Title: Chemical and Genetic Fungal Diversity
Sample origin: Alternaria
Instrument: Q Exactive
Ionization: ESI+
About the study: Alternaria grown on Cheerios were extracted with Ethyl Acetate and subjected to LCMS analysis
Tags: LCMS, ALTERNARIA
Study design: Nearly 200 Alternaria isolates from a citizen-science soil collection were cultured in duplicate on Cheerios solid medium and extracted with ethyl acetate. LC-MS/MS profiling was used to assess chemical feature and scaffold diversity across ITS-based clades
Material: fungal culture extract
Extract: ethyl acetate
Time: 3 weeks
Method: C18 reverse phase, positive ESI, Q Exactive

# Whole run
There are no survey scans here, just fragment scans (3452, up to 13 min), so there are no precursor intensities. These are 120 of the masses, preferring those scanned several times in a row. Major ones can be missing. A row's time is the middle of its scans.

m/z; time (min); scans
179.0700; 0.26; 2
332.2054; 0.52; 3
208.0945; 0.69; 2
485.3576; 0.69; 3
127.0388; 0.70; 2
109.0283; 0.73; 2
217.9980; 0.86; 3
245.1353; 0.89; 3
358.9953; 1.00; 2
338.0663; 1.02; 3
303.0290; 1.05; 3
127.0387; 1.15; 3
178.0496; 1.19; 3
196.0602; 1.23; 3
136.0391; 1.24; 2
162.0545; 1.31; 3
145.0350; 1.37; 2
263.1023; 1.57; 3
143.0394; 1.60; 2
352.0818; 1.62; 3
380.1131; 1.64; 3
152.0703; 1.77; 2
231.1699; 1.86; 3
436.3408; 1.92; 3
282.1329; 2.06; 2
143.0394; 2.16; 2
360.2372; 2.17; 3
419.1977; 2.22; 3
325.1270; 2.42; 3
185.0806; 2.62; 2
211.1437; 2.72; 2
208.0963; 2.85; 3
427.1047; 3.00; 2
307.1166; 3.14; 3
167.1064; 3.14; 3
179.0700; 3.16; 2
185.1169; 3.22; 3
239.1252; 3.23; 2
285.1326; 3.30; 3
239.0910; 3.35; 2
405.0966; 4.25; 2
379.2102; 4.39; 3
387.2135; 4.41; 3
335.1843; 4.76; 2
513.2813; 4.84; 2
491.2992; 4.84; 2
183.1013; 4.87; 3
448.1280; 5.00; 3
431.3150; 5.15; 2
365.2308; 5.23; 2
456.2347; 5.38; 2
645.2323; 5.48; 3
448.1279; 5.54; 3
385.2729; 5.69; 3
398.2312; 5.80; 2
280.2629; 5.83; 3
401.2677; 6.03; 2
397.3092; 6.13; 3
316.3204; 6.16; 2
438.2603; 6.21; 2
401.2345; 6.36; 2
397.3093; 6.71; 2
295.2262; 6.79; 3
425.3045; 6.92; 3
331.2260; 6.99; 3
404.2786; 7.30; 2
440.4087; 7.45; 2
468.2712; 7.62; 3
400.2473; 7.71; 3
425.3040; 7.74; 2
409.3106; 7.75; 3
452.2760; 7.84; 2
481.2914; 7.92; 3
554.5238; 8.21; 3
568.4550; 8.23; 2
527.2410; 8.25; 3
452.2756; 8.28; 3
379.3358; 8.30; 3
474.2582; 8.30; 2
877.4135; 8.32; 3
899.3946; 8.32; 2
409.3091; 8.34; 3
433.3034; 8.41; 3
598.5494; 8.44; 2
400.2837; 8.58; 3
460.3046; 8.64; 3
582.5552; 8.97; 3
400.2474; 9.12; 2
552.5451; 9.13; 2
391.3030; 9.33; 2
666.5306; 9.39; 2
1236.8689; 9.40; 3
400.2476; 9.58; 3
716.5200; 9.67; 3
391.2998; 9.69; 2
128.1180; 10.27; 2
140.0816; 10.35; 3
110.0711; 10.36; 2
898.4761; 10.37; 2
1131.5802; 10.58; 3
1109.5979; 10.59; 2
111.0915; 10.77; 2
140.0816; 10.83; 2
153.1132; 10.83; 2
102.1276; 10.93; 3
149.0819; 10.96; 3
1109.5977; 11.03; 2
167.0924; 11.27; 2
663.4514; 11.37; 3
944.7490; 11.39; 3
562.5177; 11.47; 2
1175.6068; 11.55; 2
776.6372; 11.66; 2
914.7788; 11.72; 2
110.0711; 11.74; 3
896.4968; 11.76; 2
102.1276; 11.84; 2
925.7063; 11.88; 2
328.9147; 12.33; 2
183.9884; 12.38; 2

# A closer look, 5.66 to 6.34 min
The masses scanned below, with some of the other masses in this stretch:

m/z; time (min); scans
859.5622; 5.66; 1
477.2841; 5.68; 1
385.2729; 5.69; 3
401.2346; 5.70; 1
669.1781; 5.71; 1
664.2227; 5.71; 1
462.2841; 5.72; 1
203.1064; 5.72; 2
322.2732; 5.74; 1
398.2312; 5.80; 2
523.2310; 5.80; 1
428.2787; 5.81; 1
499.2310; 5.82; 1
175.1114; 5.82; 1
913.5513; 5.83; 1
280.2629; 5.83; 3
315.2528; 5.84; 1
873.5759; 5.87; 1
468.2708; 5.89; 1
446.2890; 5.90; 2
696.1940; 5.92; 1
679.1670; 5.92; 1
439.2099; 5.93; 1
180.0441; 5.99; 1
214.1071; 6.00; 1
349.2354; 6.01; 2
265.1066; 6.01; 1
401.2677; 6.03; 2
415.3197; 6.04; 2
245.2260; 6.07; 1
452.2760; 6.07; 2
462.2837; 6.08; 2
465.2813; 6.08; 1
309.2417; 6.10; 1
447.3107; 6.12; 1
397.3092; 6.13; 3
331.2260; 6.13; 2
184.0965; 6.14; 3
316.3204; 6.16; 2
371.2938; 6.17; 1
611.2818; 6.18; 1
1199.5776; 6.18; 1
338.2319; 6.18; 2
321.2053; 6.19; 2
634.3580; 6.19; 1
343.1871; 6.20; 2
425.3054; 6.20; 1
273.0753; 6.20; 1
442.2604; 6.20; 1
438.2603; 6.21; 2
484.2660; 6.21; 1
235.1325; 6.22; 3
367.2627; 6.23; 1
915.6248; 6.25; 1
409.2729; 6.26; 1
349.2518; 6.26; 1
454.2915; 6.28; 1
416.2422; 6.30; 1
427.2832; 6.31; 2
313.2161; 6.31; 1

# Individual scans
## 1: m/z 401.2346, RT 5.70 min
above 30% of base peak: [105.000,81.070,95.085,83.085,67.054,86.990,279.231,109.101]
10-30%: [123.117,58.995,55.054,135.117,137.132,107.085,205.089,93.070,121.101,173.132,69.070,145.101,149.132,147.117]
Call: Best formula C21H36O5S as [M+H]+; not identified further.
Assigned peaks: 55.054 = C4H7+; 58.995 = C2H3S+; 67.054 = C5H7+; 69.070 = C5H9+; 81.070 = C6H9+; 83.085 = C6H11+; 86.990 = C3H3OS+; 93.070 = C7H9+; 95.085 = C7H11+; 105.000 = C3H5O2S+; 107.085 = C8H11+; 109.101 = C8H13+; 123.117 = C9H15+; 135.117 = C10H15+; 137.132 = C10H17+; 145.101 = C11H13+; 147.117 = C11H15+; 149.132 = C11H17+; 173.132 = C13H17+; 205.089 = C9H17O3S+ (loss of C12H20O2); 279.231 = C18H31O2+ (loss of C3H6O3S)

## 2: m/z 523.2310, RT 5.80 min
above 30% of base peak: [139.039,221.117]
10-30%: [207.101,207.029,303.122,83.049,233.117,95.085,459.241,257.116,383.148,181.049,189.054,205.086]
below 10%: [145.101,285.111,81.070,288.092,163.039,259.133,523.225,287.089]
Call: Ion formula C30H35O8+; adduct and structure open.
Assigned peaks: 81.070 = C6H9+; 83.049 = C5H7O+; 95.085 = C7H11+; 139.039 = C7H7O3+; 145.101 = C11H13+; 163.039 = C9H7O3+; 181.049 = C9H9O4+; 189.054 = C11H9O3+; 205.086 = C12H13O3+; 207.029 = C10H7O5+; 207.101 = C12H15O3+; 221.117 = C13H17O3+; 233.117 = C14H17O3+; 257.116 = C16H17O3+; 259.133 = C16H19O3+; 285.111 = C17H17O4+; 303.122 = C17H19O5+; 383.148 = C22H23O6+ (loss of C8H12O2)

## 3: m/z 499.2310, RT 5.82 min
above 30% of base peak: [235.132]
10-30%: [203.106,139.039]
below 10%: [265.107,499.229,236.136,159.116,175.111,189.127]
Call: C28H35O8+; most likely C28H34O8 as [M+H]+. No structure assigned.
Assigned peaks: 139.039 = C7H7O3+; 159.116 = C12H15+; 175.111 = C12H15O+; 189.127 = C13H17O+; 203.106 = C13H15O2+; 235.132 = C14H19O3+; 265.107 = C14H17O5+; 499.229 = C28H35O8+ precursor

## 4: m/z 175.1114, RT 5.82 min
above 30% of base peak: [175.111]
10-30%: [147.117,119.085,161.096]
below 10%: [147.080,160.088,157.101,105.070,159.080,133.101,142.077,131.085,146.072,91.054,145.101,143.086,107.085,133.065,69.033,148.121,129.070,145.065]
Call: Ion formula C12H15O+; adduct and structure open.
Assigned peaks: 69.033 = C4H5O+ (loss of C8H10); 91.054 = C7H7+ (loss of C5H8O); 105.070 = C8H9+ (loss of C4H6O); 107.085 = C8H11+ (loss of C4H4O); 119.085 = C9H11+ (loss of C3H4O); 129.070 = C10H9+ (loss of C2H6O); 131.085 = C10H11+ (loss of C2H4O); 133.065 = C9H9O+ (loss of C3H6); 133.101 = C10H13+ (loss of C2H2O); 142.077 = C11H10+•; 143.086 = C11H11+ (loss of CH4O); 145.065 = C10H9O+ (loss of C2H6); 145.101 = C11H13+ (loss of CH2O); 146.072 = C10H10O+•; 147.080 = C10H11O+ (loss of C2H4); 147.117 = C11H15+ (loss of CO); 157.101 = C12H13+ (loss of H2O); 159.080 = C11H11O+ (loss of CH4); 160.088 = C11H12O+•; 161.096 = C11H13O+ (loss of CH2); 175.111 = C12H15O+ precursor

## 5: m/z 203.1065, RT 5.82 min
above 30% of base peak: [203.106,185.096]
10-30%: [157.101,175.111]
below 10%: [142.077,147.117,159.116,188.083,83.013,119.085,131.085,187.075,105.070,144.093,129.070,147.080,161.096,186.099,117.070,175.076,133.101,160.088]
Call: Ion formula C13H15O2+; adduct and structure open. Possibly formed in the source.
Assigned peaks: 83.013 = C4H3O2+ (loss of C9H12); 105.070 = C8H9+ (loss of C5H6O2); 117.070 = C9H9+ (loss of C4H6O2); 119.085 = C9H11+ (loss of C4H4O2); 129.070 = C10H9+ (loss of C3H6O2); 131.085 = C10H11+ (loss of C3H4O2); 133.101 = C10H13+ (loss of C3H2O2); 142.077 = C11H10+•; 147.080 = C10H11O+ (loss of C3H4O); 147.117 = C11H15+ (loss of C2O2); 157.101 = C12H13+ (loss of CH2O2); 159.116 = C12H15+ (loss of CO2); 161.096 = C11H13O+ (loss of C2H2O); 175.076 = C11H11O2+ (loss of C2H4); 175.111 = C12H15O+ (loss of CO); 185.096 = C13H13O+ (loss of H2O); 187.075 = C12H11O2+ (loss of CH4); 188.083 = C12H12O2+•; 203.106 = C13H15O2+ precursor

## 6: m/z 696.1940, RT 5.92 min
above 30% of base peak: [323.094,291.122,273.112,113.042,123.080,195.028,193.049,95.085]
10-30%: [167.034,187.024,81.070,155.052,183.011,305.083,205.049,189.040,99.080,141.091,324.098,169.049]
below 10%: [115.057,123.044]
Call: Small ions: 169.049 C8H9O4+, 141.091 C8H13O2+, 123.080 C8H11O+, 123.044 C7H7O2+, 99.080 C6H11O+, 95.085 C7H11+, 81.070 C6H9+. Formula: undetermined. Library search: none.

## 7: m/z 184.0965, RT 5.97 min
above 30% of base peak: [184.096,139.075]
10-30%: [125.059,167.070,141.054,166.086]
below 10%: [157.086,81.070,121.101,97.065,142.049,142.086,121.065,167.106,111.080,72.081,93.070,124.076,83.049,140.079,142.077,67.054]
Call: C9H14NO3+; most likely C9H13NO3 as [M+H]+. No structure assigned.
Assigned peaks: 67.054 = C5H7+ (loss of C4H7NO3); 72.081 = C4H10N+ (loss of C5H4O3); 81.070 = C6H9+ (loss of C3H5NO3); 83.049 = C5H7O+ (loss of C4H7NO2); 93.070 = C7H9+ (loss of C2H5NO3); 97.065 = C6H9O+ (loss of C3H5NO2); 111.080 = C7H11O+ (loss of C2H3NO2); 121.065 = C8H9O+ (loss of CH5NO2); 124.076 = C7H10NO+ (loss of C2H4O2); 125.059 = C7H9O2+ (loss of C2H5NO); 139.075 = C8H11O2+ (loss of CH3NO); 141.054 = C7H9O3+ (loss of C2H5N); 142.049 = C6H8NO3+ (loss of C3H6); 142.086 = C7H12NO2+ (loss of C2H2O); 157.086 = C8H13O3+ (loss of HCN); 166.086 = C9H12NO2+ (loss of H2O); 167.070 = C9H11O3+ (loss of NH3); 184.096 = C9H14NO3+ precursor
Chance of each structure for C9H13NO3 [M+H]+: 0.15 3-Aipta, CC(=O)C1=C(O)C(C(C)C)NC1=O; 0.85 not listed

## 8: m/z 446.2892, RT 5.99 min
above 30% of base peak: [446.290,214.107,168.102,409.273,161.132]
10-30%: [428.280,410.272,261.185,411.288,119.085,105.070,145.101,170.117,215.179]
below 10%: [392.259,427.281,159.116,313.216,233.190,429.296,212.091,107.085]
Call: C26H40NO5+; most likely C26H39NO5 as [M+H]+. No structure assigned.
Assigned peaks: 105.070 = C8H9+; 107.085 = C8H11+; 119.085 = C9H11+; 145.101 = C11H13+; 159.116 = C12H15+; 161.132 = C12H17+; 168.102 = C9H14NO2+; 170.117 = C9H16NO2+; 212.091 = C10H14NO4+; 214.107 = C10H16NO4+; 215.179 = C16H23+; 233.190 = C16H25O+; 261.185 = C17H25O2+ (loss of C9H15NO3); 313.216 = C21H29O2+ (loss of C5H11NO3); 428.280 = C26H38NO4+ (loss of H2O); 446.290 = C26H40NO5+ precursor

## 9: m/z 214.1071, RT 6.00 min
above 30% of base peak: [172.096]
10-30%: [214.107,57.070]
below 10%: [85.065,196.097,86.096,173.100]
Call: Ion formula C10H16NO4+; adduct and structure open. Possibly formed in the source.
Assigned peaks: 57.070 = C4H9+ (loss of C6H7NO4); 85.065 = C5H9O+ (loss of C5H7NO3); 86.096 = C5H12N+ (loss of C5H4O4); 172.096 = C8H14NO3+ (loss of C2H2O); 196.097 = C10H14NO3+ (loss of H2O); 214.107 = C10H16NO4+ precursor

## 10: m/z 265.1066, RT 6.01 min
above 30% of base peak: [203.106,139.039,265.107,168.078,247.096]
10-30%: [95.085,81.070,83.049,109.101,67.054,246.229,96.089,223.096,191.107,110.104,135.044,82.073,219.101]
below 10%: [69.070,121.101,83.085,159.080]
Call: Ion formula C14H17O5+; adduct and structure open.
Assigned peaks: 67.054 = C5H7+ (loss of C9H10O5); 69.070 = C5H9+ (loss of C9H8O5); 81.070 = C6H9+ (loss of C8H8O5); 83.049 = C5H7O+ (loss of C9H10O4); 83.085 = C6H11+ (loss of C8H6O5); 95.085 = C7H11+ (loss of C7H6O5); 109.101 = C8H13+ (loss of C6H4O5); 135.044 = C8H7O2+ (loss of C6H10O3); 139.039 = C7H7O3+ (loss of C7H10O2); 159.080 = C11H11O+ (loss of C3H6O4); 168.078 = C9H12O3+•; 191.107 = C12H15O2+ (loss of C2H2O3); 203.106 = C13H15O2+ (loss of CH2O3); 219.101 = C13H15O3+ (loss of CH2O2); 223.096 = C12H15O4+ (loss of C2H2O); 247.096 = C14H15O4+ (loss of H2O); 265.107 = C14H17O5+ precursor

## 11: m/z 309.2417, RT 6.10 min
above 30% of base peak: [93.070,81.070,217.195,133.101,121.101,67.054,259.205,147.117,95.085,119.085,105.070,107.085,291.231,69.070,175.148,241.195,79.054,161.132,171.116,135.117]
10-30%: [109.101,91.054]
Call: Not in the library, but it fragments like Oxandrolone (CC12COC(=O)CC1CCC1C2CCC2(C)C1CCC2(C)O) offset by +2.0157 = +H2. Formula C19H32O3, [M+H]+. The scaffold is a hypothesis.
Assigned peaks: 67.054 = C5H7+; 69.070 = C5H9+; 79.054 = C6H7+; 81.070 = C6H9+; 91.054 = C7H7+; 93.070 = C7H9+; 95.085 = C7H11+; 105.070 = C8H9+; 107.085 = C8H11+; 109.101 = C8H13+; 119.085 = C9H11+ (loss of C10H22O3); 133.101 = C10H13+ (loss of C9H20O3); 135.117 = C10H15+ (loss of C9H18O3); 147.117 = C11H15+ (loss of C8H18O3); 161.132 = C12H17+ (loss of C7H16O3); 175.148 = C13H19+ (loss of C6H14O3); 291.231 = C19H31O2+ (loss of H2O)

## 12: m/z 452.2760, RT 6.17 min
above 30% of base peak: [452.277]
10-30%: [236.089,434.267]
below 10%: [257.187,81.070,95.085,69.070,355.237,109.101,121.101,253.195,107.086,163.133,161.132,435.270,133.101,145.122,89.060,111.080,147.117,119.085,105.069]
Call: [M+Na]+ of C26H39NO4; probably Antibiotic PF 1052, CCC(C)C1C(=O)C(=C(O)C2C3C(C)CC(C)CC3C=CC2C2(C)OC2C)C(=O)N1C or a near isomer.
Assigned peaks: 69.070 = C5H9+; 81.070 = C6H9+; 95.085 = C7H11+; 105.069 = C8H9+; 107.086 = C8H11+; 109.101 = C8H13+; 111.080 = C7H11O+; 119.085 = C9H11+; 133.101 = C10H13+; 145.122 = C8H17O2+; 147.117 = C11H15+; 161.132 = C12H17+; 163.133 = C8H19O3+; 236.089 = C10H15NNaO4+; 253.195 = C19H25+ (loss of C7H14NNaO4); 257.187 = C16H26NaO+ (loss of C10H13NO3); 434.267 = C26H37NNaO3+ (loss of H2O); 452.277 = C26H39NNaO4+ precursor
Chance of each structure for C26H39NO4 [M+Na]+: 0.40 Antibiotic PF 1052, CCC(C)C1C(=O)C(=C(O)C2C3C(C)CC(C)CC3C=CC2C2(C)OC2C)C(=O)N1C; 0.04 C=C(C(C)O)C1C=CC2CC(C)CC(C)C2C1C(O)=C1C(=O)C(C(C)CC)N(C)C1=O; 0.03 Myceliothermophin F, CC=C(C)C1C(C)=CC2(C)CC(C)(O)CCC2C1C(=O)C1=CC(O)(CC(C)C)NC1=O; 0.53 not listed

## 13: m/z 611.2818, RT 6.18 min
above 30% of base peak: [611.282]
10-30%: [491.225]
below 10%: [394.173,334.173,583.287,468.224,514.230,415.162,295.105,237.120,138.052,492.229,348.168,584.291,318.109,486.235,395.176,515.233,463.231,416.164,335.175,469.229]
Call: Best ion formula, uncertain: C33H40N4NaO6+.
Assigned peaks: 138.052 = C5H9NNaO2+; 237.120 = C10H18N2NaO3+; 295.105 = C15H16N2NaO3+; 334.173 = C15H25N3NaO4+; 348.168 = C19H23N3NaO2+; 394.173 = C20H25N3NaO4+; 463.231 = C24H32N4NaO4+ (loss of C9H8O2); 468.224 = C27H31N3NaO3+ (loss of C6H9NO3); 486.235 = C27H33N3NaO4+ (loss of C6H7NO2); 491.225 = C25H32N4NaO5+ (loss of C8H8O); 514.230 = C28H33N3NaO5+ (loss of C5H7NO); 583.287 = C32H40N4NaO5+ (loss of CO); 611.282 = C33H40N4NaO6+ precursor
Chance of each structure for C33H40N4O6 [M+Na]+: 0.13 CC(C)C1NC(=O)C2CCCN2C(=O)C(Cc2ccccc2)NC(=O)C(Cc2ccccc2)OC(=O)C2CCCN2C1=O (in silico); 0.87 not listed

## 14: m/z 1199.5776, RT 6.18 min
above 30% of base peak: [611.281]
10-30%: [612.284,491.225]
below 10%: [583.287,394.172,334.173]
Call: Ion formula C66H80N8NaO12+; adduct and structure open. This ion alone may not settle the call. Some main peaks are unassigned, so the spectrum may be mixed.

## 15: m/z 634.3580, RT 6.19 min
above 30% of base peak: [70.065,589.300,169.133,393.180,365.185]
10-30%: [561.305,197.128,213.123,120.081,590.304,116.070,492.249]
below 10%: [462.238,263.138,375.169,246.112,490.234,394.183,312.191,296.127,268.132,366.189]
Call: Best ion formula, uncertain: C35H48N5O6+.
Assigned peaks: 70.065 = C4H8N+; 116.070 = C5H10NO2+; 120.081 = C8H10N+; 169.133 = C9H17N2O+; 197.128 = C10H17N2O2+; 213.123 = C10H17N2O3+; 246.112 = C14H16NO3+; 263.138 = C14H19N2O3+; 268.132 = C17H18NO2+; 296.127 = C18H18NO3+; 312.191 = C15H26N3O4+; 365.185 = C22H25N2O3+; 375.169 = C23H23N2O3+; 393.180 = C23H25N2O4+; 462.238 = C27H32N3O4+ (loss of C8H16N2O2); 490.234 = C28H32N3O5+ (loss of C7H16N2O); 492.249 = C28H34N3O5+ (loss of C7H14N2O); 561.305 = C32H41N4O5+ (loss of C3H7NO); 589.300 = C33H41N4O6+ (loss of C2H7N)

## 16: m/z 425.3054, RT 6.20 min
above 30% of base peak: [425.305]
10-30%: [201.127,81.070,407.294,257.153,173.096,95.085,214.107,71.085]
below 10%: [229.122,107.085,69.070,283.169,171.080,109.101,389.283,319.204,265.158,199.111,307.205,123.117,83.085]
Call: Best ion formula, uncertain: C28H41O3+.
Assigned peaks: 69.070 = C5H9+; 71.085 = C5H11+; 81.070 = C6H9+; 83.085 = C6H11+; 95.085 = C7H11+; 107.085 = C8H11+; 109.101 = C8H13+; 123.117 = C9H15+; 171.080 = C12H11O+; 173.096 = C12H13O+; 199.111 = C14H15O+; 201.127 = C14H17O+; 229.122 = C15H17O2+ (loss of C13H24O); 257.153 = C17H21O2+ (loss of C11H20O); 265.158 = C19H21O+ (loss of C9H20O2); 283.169 = C19H23O2+ (loss of C9H18O); 307.205 = C22H27O+ (loss of C6H14O2); 389.283 = C28H37O+ (loss of 2 H2O); 407.294 = C28H39O2+ (loss of H2O); 425.305 = C28H41O3+ precursor

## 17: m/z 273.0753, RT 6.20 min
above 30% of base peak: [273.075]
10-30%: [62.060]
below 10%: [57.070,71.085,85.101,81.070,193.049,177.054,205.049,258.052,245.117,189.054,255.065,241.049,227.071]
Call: C15H13O5+; most likely C15H12O5 as [M+H]+. No structure assigned.

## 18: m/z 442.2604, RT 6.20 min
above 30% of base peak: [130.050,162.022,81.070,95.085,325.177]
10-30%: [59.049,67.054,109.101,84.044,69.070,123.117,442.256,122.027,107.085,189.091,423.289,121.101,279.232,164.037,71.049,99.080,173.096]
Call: Ranked ion formulas (unconfirmed): C23H40NO5S+ 0.50. If right, neutral C23H39NO5S, [M+H]+. If C23H40NO5S+: fragment formulas: 279.232 C18H31O2+, 189.091 C12H13O2+, 173.096 C12H13O+, 164.037 C5H10NO3S+, 162.022 C5H8NO3S+, 130.050 C5H8NO3+, 123.117 C9H15+, 122.027 C3H8NO2S+, 109.101 C8H13+, 107.085 C8H11+, 99.080 C6H11O+, 95.085 C7H11+, 84.044 C4H6NO+, 81.070 C6H9+, 71.049 C4H7O+, 69.070 C5H9+, 67.054 C5H7+, 59.049 C3H7O+. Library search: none.

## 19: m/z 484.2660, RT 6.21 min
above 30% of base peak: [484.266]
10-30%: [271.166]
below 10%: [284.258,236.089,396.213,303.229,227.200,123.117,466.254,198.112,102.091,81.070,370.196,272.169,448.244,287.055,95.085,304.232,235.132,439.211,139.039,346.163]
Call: C26H39NNaO6+; most likely C26H39NO6 as [M+Na]+. No structure assigned.
Assigned peaks: 81.070 = C6H9+; 95.085 = C7H11+; 102.091 = C5H12NO+; 123.117 = C9H15+; 139.039 = C7H7O3+; 198.112 = C10H16NO3+; 227.200 = C14H27O2+; 235.132 = C14H19O3+; 236.089 = C10H15NNaO4+; 271.166 = C16H24NaO2+; 284.258 = C17H34NO2+; 303.229 = C18H32NaO2+ (loss of C8H7NO4); 346.163 = C19H24NO5+ (loss of C7H15NaO); 396.213 = C22H31NNaO4+ (loss of C4H8O2); 466.254 = C26H37NNaO5+ (loss of H2O); 484.266 = C26H39NNaO6+ precursor

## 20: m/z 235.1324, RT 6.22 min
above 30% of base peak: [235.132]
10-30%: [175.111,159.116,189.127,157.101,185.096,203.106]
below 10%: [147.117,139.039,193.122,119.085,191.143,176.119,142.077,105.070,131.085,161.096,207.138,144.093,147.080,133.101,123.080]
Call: Ion formula C14H19O3+; adduct and structure open. Class: Pyrans.
Assigned peaks: 105.070 = C8H9+ (loss of C6H10O3); 119.085 = C9H11+ (loss of C5H8O3); 123.080 = C8H11O+ (loss of C6H8O2); 131.085 = C10H11+ (loss of C4H8O3); 133.101 = C10H13+ (loss of C4H6O3); 139.039 = C7H7O3+ (loss of C7H12); 142.077 = C11H10+•; 144.093 = C11H12+•; 147.080 = C10H11O+ (loss of C4H8O2); 147.117 = C11H15+ (loss of C3H4O3); 157.101 = C12H13+ (loss of C2H6O3); 159.116 = C12H15+ (loss of C2H4O3); 161.096 = C11H13O+ (loss of C3H6O2); 175.111 = C12H15O+ (loss of C2H4O2); 176.119 = C12H16O+•; 185.096 = C13H13O+; 189.127 = C13H17O+ (loss of CH2O2); 191.143 = C13H19O+ (loss of CO2); 193.122 = C12H17O2+ (loss of C2H2O); 203.106 = C13H15O2+ (loss of CH4O); 207.138 = C13H19O2+ (loss of CO); 235.132 = C14H19O3+ precursor

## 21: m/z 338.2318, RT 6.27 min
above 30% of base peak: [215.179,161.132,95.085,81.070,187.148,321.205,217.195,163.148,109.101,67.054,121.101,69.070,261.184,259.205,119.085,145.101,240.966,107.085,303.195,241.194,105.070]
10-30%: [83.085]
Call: C19H32NO4+; most likely C19H28O4 as [M+NH4]+. No structure assigned.
Assigned peaks: 67.054 = C5H7+; 69.070 = C5H9+; 81.070 = C6H9+; 83.085 = C6H11+; 95.085 = C7H11+; 105.070 = C8H9+; 107.085 = C8H11+; 109.101 = C8H13+; 119.085 = C9H11+; 145.101 = C11H13+ (loss of C8H19NO4); 161.132 = C12H17+ (loss of C7H15NO4); 163.148 = C12H19+ (loss of C7H13NO4); 187.148 = C14H19+ (loss of C5H13NO4); 215.179 = C16H23+ (loss of C3H9NO4); 217.195 = C16H25+ (loss of C3H7NO4); 241.194 = C18H25+; 259.205 = C18H27O+ (loss of CH5NO3); 261.184 = C17H25O2+ (loss of C2H7NO2); 303.195 = C19H27O3+ (loss of H2O + NH3); 321.205 = C19H29O4+ (loss of NH3)

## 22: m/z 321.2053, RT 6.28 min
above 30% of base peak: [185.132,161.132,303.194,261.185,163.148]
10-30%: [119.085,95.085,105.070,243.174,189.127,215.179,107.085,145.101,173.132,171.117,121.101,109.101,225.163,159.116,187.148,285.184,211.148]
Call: Appears at about the same time as scan 21, and the two masses fit one molecule, C19H28O4, as [M+NH4]+ there and [M+H]+ here. So this ion is probably C19H29O4+.
Assigned peaks: 95.085 = C7H11+; 105.070 = C8H9+; 107.085 = C8H11+; 109.101 = C8H13+; 119.085 = C9H11+; 145.101 = C11H13+ (loss of C8H16O4); 159.116 = C12H15+ (loss of C7H14O4); 161.132 = C12H17+ (loss of C7H12O4); 163.148 = C12H19+ (loss of C7H10O4); 171.117 = C13H15+ (loss of C6H14O4); 173.132 = C13H17+ (loss of C6H12O4); 185.132 = C14H17+ (loss of C5H12O4); 187.148 = C14H19+ (loss of C5H10O4); 189.127 = C13H17O+ (loss of C6H12O3); 211.148 = C16H19+; 215.179 = C16H23+ (loss of C3H6O4); 225.163 = C17H21+; 243.174 = C17H23O+ (loss of C2H6O3); 261.185 = C17H25O2+ (loss of C2H4O2); 285.184 = C19H25O2+ (loss of 2 H2O); 303.194 = C19H27O3+ (loss of H2O)

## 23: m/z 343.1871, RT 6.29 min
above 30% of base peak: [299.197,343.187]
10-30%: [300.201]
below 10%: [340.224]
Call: Elutes with scan 21, and together they fit one molecule, C19H28O4, as [M+NH4]+ there and [M+Na]+ here. The ion is then C19H28NaO4+.
Assigned peaks: 299.197 = C18H28NaO2+ (loss of CO2); 343.187 = C19H28NaO4+ precursor

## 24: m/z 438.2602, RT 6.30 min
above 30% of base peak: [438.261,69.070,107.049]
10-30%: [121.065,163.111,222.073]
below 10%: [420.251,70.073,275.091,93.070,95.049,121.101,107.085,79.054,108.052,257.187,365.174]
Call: C25H37NNaO4+; most likely C25H37NO4 as [M+Na]+. No structure assigned. This scan alone may not settle the call.
Assigned peaks: 69.070 = C5H9+; 79.054 = C6H7+; 93.070 = C7H9+; 95.049 = C6H7O+; 107.049 = C7H7O+; 107.085 = C8H11+; 121.065 = C8H9O+; 163.111 = C11H15O+; 222.073 = C9H13NNaO4+; 257.187 = C16H26NaO+ (loss of C9H11NO3); 420.251 = C25H35NNaO3+ (loss of H2O); 438.261 = C25H37NNaO4+ precursor

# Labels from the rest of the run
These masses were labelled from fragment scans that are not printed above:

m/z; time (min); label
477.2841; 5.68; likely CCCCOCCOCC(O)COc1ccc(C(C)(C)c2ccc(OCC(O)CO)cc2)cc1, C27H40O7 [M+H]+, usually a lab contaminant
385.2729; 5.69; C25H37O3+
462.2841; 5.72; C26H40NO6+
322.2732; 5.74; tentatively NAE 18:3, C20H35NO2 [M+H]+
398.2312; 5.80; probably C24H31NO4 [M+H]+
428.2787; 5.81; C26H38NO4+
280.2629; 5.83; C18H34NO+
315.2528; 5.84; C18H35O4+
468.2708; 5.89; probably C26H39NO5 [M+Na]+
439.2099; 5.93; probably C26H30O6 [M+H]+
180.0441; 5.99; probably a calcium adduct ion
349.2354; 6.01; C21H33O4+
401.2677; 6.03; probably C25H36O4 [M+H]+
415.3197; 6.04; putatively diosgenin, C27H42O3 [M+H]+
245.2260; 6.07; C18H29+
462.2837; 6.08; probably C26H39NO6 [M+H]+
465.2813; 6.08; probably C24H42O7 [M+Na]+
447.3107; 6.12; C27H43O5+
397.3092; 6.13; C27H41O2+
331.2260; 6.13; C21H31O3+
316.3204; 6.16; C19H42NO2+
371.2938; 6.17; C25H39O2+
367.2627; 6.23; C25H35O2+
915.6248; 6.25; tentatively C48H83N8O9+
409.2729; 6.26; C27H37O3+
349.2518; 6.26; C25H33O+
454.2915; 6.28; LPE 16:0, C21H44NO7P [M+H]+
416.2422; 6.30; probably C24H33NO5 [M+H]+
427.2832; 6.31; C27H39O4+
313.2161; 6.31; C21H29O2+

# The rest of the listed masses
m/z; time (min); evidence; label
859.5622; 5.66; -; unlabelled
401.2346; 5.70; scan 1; probably C21H36O5S [M+H]+
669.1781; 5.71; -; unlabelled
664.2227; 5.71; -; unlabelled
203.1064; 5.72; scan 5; C13H15O2+
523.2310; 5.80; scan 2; C30H35O8+
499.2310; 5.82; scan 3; probably C28H34O8 [M+H]+
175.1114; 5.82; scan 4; C12H15O+
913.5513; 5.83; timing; probably [2M+Na]+ of the molecule that gives 468.2708 (C26H39NO5)
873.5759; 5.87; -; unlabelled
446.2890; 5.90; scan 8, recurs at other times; probably C26H39NO5 [M+H]+ (perhaps background, or a peak's tail)
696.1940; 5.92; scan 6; unlabelled
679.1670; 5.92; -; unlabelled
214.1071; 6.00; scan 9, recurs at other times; C10H16NO4+ (perhaps background, or a peak's tail)
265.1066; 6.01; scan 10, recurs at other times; C14H17O5+ (perhaps background, or a peak's tail)
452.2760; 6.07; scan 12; likely Antibiotic PF 1052 or an isomer, C26H39NO4 [M+Na]+
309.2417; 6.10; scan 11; probably C19H32O3 [M+H]+
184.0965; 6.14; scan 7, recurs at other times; probably C9H13NO3 [M+H]+ (perhaps background, or a peak's tail)
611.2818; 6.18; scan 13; tentatively C33H40N4NaO6+
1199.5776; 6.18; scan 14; probably C66H80N8NaO12+ (the spectrum may be mixed)
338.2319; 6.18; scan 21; probably C19H28O4 [M+NH4]+
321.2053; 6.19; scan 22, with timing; probably [M+H]+ of the molecule that gives 338.2319 (C19H28O4)
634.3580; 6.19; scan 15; tentatively C35H48N5O6+
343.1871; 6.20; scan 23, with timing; probably [M+Na]+ of the molecule that gives 338.2319 (C19H28O4)
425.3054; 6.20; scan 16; tentatively C28H41O3+
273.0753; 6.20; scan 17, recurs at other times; probably C15H12O5 [M+H]+ (perhaps background, or a peak's tail)
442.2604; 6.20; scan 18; unlabelled
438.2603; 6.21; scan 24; probably C25H37NO4 [M+Na]+
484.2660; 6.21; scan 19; probably C26H39NO6 [M+Na]+
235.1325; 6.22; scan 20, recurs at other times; C14H19O3+ (perhaps background, or a peak's tail)

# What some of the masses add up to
- At 5.89 min, 2 masses probably come from one molecule, C26H39NO5: 468.2708 [M+Na]+ and 913.5513 [2M+Na]+.
- At 6.18 min, 3 masses probably come from one molecule, C19H28O4: 338.2319 [M+NH4]+, 321.2053 [M+H]+ and 343.1871 [M+Na]+.